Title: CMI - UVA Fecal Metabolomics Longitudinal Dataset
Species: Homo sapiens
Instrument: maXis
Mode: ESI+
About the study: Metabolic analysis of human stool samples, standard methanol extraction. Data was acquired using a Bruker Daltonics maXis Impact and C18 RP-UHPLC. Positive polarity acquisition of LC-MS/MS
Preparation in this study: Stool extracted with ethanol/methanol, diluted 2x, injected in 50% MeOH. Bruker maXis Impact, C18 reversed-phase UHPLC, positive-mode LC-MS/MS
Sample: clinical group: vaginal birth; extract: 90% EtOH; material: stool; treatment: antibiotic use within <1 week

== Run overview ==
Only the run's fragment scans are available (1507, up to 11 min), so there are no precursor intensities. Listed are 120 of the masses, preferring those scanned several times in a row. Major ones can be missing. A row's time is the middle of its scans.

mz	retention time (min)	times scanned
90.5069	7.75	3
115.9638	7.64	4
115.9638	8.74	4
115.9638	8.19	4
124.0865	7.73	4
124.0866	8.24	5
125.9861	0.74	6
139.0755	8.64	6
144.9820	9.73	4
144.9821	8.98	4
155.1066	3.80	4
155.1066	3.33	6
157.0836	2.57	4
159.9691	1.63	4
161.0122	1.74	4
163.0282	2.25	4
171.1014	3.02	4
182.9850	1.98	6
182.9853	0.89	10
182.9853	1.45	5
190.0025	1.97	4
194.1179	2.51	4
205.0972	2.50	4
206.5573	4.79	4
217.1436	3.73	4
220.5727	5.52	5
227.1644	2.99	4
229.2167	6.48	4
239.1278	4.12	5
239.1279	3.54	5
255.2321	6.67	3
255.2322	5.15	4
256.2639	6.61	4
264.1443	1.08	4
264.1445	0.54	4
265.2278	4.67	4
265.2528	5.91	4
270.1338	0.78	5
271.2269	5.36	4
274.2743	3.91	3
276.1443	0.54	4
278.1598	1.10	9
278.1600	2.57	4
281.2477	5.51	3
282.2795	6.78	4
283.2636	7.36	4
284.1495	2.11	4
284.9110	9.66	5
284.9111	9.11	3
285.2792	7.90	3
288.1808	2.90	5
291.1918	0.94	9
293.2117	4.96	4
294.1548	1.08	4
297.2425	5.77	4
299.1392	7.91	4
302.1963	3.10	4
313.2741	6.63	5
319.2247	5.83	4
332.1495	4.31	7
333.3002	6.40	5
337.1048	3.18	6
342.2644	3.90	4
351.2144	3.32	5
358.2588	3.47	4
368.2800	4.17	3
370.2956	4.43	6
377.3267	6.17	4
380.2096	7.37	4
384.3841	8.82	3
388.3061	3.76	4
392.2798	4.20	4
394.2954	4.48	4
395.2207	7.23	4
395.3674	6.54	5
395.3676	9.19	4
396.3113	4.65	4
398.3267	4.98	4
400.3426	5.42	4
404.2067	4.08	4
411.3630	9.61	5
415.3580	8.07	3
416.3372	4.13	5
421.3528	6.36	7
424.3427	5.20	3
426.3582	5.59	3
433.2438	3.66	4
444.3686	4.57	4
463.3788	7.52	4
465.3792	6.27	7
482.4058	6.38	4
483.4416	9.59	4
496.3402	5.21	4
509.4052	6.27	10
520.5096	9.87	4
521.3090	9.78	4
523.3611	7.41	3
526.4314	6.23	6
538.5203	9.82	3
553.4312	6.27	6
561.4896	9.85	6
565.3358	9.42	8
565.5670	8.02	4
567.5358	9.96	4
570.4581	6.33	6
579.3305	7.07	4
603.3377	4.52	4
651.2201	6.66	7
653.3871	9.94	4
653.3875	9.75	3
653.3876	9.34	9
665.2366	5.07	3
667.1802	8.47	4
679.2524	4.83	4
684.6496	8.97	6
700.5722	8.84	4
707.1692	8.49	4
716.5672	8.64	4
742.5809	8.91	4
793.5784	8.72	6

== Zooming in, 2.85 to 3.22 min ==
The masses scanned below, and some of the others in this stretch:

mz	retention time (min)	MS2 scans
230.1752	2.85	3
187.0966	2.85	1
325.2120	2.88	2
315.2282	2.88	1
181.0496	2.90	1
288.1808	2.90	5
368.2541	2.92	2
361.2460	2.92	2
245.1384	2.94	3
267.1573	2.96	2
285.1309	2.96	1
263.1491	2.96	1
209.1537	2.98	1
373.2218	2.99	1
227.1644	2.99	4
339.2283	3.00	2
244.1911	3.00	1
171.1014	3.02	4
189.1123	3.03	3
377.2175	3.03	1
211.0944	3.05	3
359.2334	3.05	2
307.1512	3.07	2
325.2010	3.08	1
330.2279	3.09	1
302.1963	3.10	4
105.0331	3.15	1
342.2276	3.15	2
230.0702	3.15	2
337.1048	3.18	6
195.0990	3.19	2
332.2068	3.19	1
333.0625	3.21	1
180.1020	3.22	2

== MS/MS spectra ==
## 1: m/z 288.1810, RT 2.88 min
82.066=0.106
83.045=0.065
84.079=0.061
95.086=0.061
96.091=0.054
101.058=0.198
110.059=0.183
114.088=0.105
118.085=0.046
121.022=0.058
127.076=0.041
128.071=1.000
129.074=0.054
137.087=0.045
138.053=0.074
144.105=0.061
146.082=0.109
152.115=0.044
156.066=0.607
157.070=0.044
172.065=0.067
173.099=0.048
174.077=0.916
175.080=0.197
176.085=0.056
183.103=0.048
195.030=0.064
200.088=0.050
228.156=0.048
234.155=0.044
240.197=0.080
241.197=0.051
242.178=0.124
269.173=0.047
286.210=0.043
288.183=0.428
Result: The ion is C14H26NO5+. This scan alone may not settle the call.
Annotated peaks: 288.183: C14H26NO5+ precursor; 174.077: C7H12NO4+ (C7H14O lost); 156.066: C7H10NO3+ (C7H16O2 lost); 146.082: C6H12NO3+ (C8H14O2 lost); 128.071: C6H10NO2+ (C8H16O3 lost); 127.076: C7H11O2+ (C7H15NO3 lost); 118.085: C5H12NO2+ (C9H14O3 lost); 95.086: C7H11+ (C7H15NO5 lost); 82.066: C5H8N+

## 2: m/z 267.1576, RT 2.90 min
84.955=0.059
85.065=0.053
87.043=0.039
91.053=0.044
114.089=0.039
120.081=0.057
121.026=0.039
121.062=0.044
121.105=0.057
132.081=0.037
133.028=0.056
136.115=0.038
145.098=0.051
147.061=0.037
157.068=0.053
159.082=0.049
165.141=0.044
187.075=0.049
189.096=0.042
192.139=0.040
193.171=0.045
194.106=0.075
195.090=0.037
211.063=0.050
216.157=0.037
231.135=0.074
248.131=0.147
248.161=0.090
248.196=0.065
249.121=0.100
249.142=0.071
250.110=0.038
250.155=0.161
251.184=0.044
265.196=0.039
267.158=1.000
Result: By mass alone: 120.081 C8H10N+, 85.065 C5H9O+. No formula scored well. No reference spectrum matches.

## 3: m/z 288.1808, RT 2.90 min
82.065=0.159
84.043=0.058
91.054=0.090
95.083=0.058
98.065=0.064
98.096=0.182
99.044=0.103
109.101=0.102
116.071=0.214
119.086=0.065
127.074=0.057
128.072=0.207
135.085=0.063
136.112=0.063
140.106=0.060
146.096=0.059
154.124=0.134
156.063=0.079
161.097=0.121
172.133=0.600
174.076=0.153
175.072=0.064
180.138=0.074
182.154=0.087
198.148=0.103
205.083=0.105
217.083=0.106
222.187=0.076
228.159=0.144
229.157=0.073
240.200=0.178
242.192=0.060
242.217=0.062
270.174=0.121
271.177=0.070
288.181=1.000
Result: Best ion formula, uncertain: C14H26NO5+.
Annotated peaks: 288.181: C14H26NO5+ precursor; 228.159: C12H22NO3+ (C2H4O2 lost); 198.148: C11H20NO2+ (C3H6O3 lost); 182.154: C11H20NO+ (C3H6O4 lost); 180.138: C11H18NO+ (C3H8O4 lost); 174.076: C7H12NO4+ (C7H14O lost); 172.133: C9H18NO2+ (C5H8O3 lost); 161.097: C11H13O+; 146.096: C10H12N+; 136.112: C9H14N+ (C5H12O5 lost); 119.086: C9H11+; 116.071: C5H10NO2+ (C9H16O3 lost); 109.101: C8H13+ (C6H13NO5 lost); 99.044: C5H7O2+ (C9H19NO3 lost); 98.096: C6H12N+ (C8H14O5 lost); 91.054: C7H7+; 82.065: C5H8N+

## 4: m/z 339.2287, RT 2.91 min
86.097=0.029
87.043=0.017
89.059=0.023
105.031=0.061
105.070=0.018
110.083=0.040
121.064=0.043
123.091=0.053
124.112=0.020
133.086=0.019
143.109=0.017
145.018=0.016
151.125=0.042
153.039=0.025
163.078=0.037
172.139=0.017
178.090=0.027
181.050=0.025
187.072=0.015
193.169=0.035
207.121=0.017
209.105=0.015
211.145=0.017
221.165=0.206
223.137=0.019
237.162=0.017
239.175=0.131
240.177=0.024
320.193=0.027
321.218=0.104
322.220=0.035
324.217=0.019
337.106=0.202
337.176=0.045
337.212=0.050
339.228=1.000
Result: Losses from the precursor: H2O to 321.218. By mass alone: 133.086 C6H13O3+, 124.112 C8H14N+, 123.091 C7H11N2+, 105.070 C8H9+. No formula scored well. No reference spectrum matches.

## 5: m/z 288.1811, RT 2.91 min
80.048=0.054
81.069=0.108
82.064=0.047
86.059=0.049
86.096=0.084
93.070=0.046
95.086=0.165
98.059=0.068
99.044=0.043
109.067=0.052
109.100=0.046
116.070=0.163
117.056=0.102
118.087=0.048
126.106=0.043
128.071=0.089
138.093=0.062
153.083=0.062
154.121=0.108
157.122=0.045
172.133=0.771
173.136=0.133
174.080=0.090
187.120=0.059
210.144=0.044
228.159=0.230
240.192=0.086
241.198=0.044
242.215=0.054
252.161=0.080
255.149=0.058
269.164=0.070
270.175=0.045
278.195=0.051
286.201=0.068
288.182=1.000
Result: Losses from the precursor: 2 H2O to 252.161. By mass alone: 172.133 C9H18NO2+, 157.122 C9H17O2+, 128.071 C6H10NO2+, 116.070 C5H10NO2+, 99.044 C5H7O2+, 95.086 C7H11+, 93.070 C7H9+. Ranked ion formulas (unconfirmed): C14H26NO5+, score 0.14. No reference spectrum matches.

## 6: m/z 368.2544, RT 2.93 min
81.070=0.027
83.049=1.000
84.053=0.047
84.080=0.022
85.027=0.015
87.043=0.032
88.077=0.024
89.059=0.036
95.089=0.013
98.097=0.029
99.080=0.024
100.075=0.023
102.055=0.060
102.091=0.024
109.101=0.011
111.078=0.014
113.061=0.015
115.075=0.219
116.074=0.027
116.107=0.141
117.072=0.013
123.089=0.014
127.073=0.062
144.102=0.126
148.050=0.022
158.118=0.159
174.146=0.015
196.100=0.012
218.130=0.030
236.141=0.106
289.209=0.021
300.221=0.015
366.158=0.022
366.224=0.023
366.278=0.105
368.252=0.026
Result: Likely formula C19H33N3O4 ([M+H]+, ion C19H34N3O4+). This scan alone may not settle the call.
Annotated peaks: 368.252: C19H34N3O4+ precursor; 236.141: C14H20O3+•; 158.118: C8H16NO2+; 144.102: C7H14NO2+; 116.107: C6H14NO+; 115.075: C6H11O2+; 102.055: C4H8NO2+; 83.049: C5H7O+

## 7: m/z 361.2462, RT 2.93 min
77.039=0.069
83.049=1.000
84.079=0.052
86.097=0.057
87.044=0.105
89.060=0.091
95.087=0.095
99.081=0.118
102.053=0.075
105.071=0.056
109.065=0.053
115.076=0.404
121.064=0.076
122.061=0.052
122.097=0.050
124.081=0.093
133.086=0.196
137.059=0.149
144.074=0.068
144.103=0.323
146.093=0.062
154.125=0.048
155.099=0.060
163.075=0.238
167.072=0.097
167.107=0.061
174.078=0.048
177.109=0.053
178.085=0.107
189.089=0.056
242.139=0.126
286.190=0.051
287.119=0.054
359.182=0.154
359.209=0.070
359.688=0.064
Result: By mass alone: 167.107 C10H15O2+, 133.086 C6H13O3+, 115.076 C6H11O2+, 109.065 C7H9O+, 99.081 C6H11O+, 89.060 C4H9O2+, 87.044 C4H7O2+, 86.097 C5H12N+, 83.049 C5H7O+, 77.039 C6H5+. No formula scored well. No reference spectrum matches.

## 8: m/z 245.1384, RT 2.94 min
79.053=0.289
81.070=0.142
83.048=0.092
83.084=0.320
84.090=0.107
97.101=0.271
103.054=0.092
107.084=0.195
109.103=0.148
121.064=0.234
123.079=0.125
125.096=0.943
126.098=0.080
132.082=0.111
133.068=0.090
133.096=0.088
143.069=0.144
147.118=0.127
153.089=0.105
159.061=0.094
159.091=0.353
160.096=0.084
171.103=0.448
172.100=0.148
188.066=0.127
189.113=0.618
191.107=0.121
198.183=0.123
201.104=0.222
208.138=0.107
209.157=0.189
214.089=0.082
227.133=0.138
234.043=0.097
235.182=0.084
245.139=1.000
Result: The ion is C12H21O5+.

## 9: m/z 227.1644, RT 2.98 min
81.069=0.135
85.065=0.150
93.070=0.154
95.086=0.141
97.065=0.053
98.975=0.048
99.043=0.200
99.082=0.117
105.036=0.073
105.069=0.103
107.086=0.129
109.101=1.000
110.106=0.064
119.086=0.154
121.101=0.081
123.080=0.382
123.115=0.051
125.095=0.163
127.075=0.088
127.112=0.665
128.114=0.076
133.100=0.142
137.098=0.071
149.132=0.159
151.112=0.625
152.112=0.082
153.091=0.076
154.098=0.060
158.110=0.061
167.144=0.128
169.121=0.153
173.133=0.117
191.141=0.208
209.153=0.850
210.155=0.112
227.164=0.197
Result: Likely formula C13H22O3 ([M+H]+, ion C13H23O3+).
Structure candidates for C13H22O3 [M+H]+, most likely first: 6,6-dimethyl-2,5,10-undecanetrione, CC(=O)CCCC(C)(C)C(=O)CCC(C)=O (19%); other (81%)
Annotated peaks: 227.164: C13H23O3+ precursor; 209.153: C13H21O2+ (H2O lost); 173.133: C13H17+ (3 H2O lost); 169.121: C10H17O2+ (C3H6O lost); 167.144: C11H19O+ (C2H4O2 lost); 153.091: C9H13O2+ (C4H10O lost); 151.112: C10H15O+ (C3H8O2 lost); 149.132: C11H17+ (C2H6O3 lost); 133.100: C10H13+; 127.112: C8H15O+ (C5H8O2 lost); 127.075: C7H11O2+ (C6H12O lost); 123.080: C8H11O+ (C5H12O2 lost); 121.101: C9H13+ (C4H10O3 lost); 119.086: C9H11+; 109.101: C8H13+ (C5H10O3 lost); 107.086: C8H11+ (C5H12O3 lost); 105.069: C8H9+; 99.043: C5H7O2+ (C8H16O lost); 97.065: C6H9O+ (C7H14O2 lost); 95.086: C7H11+ (C6H12O3 lost); 93.070: C7H9+ (C6H14O3 lost); 85.065: C5H9O+ (C8H14O2 lost); 81.069: C6H9+ (C7H14O3 lost)

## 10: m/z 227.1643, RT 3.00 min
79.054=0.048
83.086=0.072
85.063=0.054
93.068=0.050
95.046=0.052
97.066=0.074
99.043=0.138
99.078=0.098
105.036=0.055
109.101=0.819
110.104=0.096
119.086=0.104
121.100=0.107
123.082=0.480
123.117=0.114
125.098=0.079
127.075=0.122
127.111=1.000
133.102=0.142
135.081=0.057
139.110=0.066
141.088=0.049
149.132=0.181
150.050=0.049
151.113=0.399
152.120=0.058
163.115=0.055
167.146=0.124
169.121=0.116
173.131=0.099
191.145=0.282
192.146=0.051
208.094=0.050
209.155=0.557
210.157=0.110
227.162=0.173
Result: Likely formula C13H22O3 ([M+H]+, ion C13H23O3+). This scan alone may not settle the call.
Annotated peaks: 227.162: C13H23O3+ precursor; 149.132: C11H17+ (C2H6O3 lost); 127.111: C8H15O+ (C5H8O2 lost); 127.075: C7H11O2+ (C6H12O lost); 123.117: C9H15+ (C4H8O3 lost); 121.100: C9H13+ (C4H10O3 lost); 119.086: C9H11+; 109.101: C8H13+ (C5H10O3 lost); 97.066: C6H9O+ (C7H14O2 lost); 83.086: C6H11+ (C7H12O3 lost); 79.054: C6H7+ (C7H16O3 lost)

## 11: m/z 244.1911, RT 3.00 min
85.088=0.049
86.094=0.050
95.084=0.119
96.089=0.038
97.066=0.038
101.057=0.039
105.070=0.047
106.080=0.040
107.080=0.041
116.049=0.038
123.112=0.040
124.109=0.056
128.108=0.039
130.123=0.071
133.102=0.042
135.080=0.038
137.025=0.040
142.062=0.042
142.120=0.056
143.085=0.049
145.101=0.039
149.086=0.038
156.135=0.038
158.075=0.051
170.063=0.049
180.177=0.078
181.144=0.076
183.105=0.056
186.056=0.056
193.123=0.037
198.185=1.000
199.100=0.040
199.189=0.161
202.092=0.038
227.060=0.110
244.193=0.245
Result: Likely formula C13H25NO3 ([M+H]+, ion C13H26NO3+).
Structure candidates for C13H25NO3 [M+H]+, most likely first: 4-hydroxy-1-octylpyrrolidine-2-carboxylic acid, CCCCCCCCN1CC(O)CC1C(=O)O (14%); other (86%)
Annotated peaks: 244.193: C13H26NO3+ precursor; 198.185: C12H24NO+ (CH2O2 lost); 133.102: C10H13+; 130.123: C7H16NO+ (C6H10O2 lost); 105.070: C8H9+

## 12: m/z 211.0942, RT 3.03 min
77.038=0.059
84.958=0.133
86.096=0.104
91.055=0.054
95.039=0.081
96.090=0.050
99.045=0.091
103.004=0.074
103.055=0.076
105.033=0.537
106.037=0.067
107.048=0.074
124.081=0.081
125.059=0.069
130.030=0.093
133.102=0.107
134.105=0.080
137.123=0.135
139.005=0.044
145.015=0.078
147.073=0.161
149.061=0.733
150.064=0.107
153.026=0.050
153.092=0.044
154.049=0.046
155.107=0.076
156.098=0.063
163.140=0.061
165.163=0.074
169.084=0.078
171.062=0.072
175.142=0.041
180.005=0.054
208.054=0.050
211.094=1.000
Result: Losses from the precursor: C2H2O to 169.084. By mass alone: 155.107 C9H15O2+. No formula scored well. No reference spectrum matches.

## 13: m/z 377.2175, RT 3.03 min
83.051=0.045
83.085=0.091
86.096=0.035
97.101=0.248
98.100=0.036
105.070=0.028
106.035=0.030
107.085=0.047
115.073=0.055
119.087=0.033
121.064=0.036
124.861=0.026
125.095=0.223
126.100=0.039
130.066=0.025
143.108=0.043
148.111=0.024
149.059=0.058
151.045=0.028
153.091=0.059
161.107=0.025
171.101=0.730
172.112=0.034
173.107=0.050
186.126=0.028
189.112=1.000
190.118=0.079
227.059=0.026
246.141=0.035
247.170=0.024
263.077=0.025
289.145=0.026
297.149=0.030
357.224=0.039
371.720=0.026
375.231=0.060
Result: The ion is C18H33O8+. This scan alone may not settle the call.
Annotated peaks: 189.112: C9H17O4+ (C9H16O4 lost); 171.101: C9H15O3+; 153.091: C9H13O2+; 143.108: C8H15O2+; 125.095: C8H13O+; 107.085: C8H11+; 97.101: C7H13+; 83.085: C6H11+

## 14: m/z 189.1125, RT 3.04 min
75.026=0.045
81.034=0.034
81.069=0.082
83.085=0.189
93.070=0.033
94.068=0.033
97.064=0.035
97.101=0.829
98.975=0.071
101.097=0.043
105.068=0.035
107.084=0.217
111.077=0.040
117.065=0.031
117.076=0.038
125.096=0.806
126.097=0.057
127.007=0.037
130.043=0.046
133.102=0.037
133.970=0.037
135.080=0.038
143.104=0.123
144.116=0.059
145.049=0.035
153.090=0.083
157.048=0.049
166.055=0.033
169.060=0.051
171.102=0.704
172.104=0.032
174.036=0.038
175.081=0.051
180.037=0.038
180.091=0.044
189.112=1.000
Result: [M+H]+ of C9H16O4; best candidate, uncertain: Azelaic acid, O=C(O)CCCCCCCC(=O)O. Class: Fatty Acyls. This scan alone may not settle the call.
Structure candidates for C9H16O4 [M+H]+, most likely first: Azelaic acid, O=C(O)CCCCCCCC(=O)O (64%); other (36%)
Annotated peaks: 189.112: C9H17O4+ precursor; 171.102: C9H15O3+ (H2O lost); 145.049: C6H9O4+ (C3H8 lost); 135.080: C9H11O+ (3 H2O lost); 125.096: C8H13O+ (CH2O2 + H2O lost); 101.097: C6H13O+ (C3H4O3 lost); 97.101: C7H13+ (C2H4O4 lost); 83.085: C6H11+ (C3H6O4 lost); 81.069: C6H9+ (C3H8O4 lost); 81.034: C5H5O+

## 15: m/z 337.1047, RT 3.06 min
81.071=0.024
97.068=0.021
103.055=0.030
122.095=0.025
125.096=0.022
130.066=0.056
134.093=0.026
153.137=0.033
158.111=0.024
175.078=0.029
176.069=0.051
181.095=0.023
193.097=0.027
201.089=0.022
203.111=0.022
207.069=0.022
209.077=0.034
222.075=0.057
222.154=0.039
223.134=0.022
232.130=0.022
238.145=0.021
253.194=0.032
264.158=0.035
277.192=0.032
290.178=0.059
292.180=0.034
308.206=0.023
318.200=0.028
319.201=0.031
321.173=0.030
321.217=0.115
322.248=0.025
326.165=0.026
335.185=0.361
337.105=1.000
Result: Best ion formula, uncertain: C18H18NaO5+. This scan alone may not settle the call.

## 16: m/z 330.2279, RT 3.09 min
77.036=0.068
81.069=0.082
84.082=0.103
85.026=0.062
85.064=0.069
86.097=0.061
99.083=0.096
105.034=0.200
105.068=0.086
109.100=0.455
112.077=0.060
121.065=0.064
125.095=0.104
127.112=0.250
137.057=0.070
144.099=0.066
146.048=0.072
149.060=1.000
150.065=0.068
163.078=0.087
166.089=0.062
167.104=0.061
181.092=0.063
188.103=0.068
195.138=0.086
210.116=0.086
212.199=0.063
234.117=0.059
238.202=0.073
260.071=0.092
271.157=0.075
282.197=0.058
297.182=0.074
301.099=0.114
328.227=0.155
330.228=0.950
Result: Likely formula C17H31NO5 ([M+H]+, ion C17H32NO5+).
Annotated peaks: 330.228: C17H32NO5+ precursor; 195.138: C12H19O2+ (C5H13NO3 lost); 149.060: C9H9O2+; 127.112: C8H15O+; 121.065: C8H9O+; 109.100: C8H13+; 86.097: C5H12N+; 84.082: C5H10N+

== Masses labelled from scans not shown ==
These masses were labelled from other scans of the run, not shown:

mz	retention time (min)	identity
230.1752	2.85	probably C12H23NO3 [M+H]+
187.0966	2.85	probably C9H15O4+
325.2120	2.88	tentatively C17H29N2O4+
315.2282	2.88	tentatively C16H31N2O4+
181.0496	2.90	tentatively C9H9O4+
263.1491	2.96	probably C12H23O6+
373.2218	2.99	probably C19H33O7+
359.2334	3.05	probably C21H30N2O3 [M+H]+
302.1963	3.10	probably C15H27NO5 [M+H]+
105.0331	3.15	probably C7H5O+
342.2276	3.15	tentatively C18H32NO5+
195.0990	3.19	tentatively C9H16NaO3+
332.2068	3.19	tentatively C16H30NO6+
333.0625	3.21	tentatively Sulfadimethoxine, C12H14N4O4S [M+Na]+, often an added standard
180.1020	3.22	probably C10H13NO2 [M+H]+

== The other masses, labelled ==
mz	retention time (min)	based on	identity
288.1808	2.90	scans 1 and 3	probably C14H26NO5+
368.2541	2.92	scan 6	probably C19H33N3O4 [M+H]+
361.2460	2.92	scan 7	unassigned
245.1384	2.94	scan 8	probably C12H21O5+
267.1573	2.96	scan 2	unassigned
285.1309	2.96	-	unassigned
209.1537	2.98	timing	probably [M+H-H2O]+ of the molecule that gives 227.1644 (C13H22O3)
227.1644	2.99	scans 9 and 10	probably C13H22O3 [M+H]+
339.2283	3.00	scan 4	unassigned
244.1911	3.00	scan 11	probably C13H25NO3 [M+H]+
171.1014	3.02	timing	probably [M+H-H2O]+ of the molecule that gives 189.1123 (tentatively Azelaic acid)
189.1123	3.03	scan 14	tentatively Azelaic acid, C9H16O4 [M+H]+
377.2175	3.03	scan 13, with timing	probably [2M+H]+ of the molecule that gives 189.1123 (tentatively Azelaic acid)
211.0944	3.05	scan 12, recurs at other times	unassigned (perhaps background, or a peak's tail)
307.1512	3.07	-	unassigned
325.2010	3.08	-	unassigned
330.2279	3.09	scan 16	probably C17H31NO5 [M+H]+
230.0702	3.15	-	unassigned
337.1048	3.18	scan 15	tentatively C18H18NaO5+

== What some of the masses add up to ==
- At 2.99 min, 2 masses probably come from one molecule, C13H22O3: 227.1644 [M+H]+ and 209.1537 [M+H-H2O]+.
- At 3.03 min, 3 masses probably come from one molecule, tentatively Azelaic acid (C9H16O4): 189.1123 [M+H]+, 171.1014 [M+H-H2O]+ and 377.2175 [2M+H]+.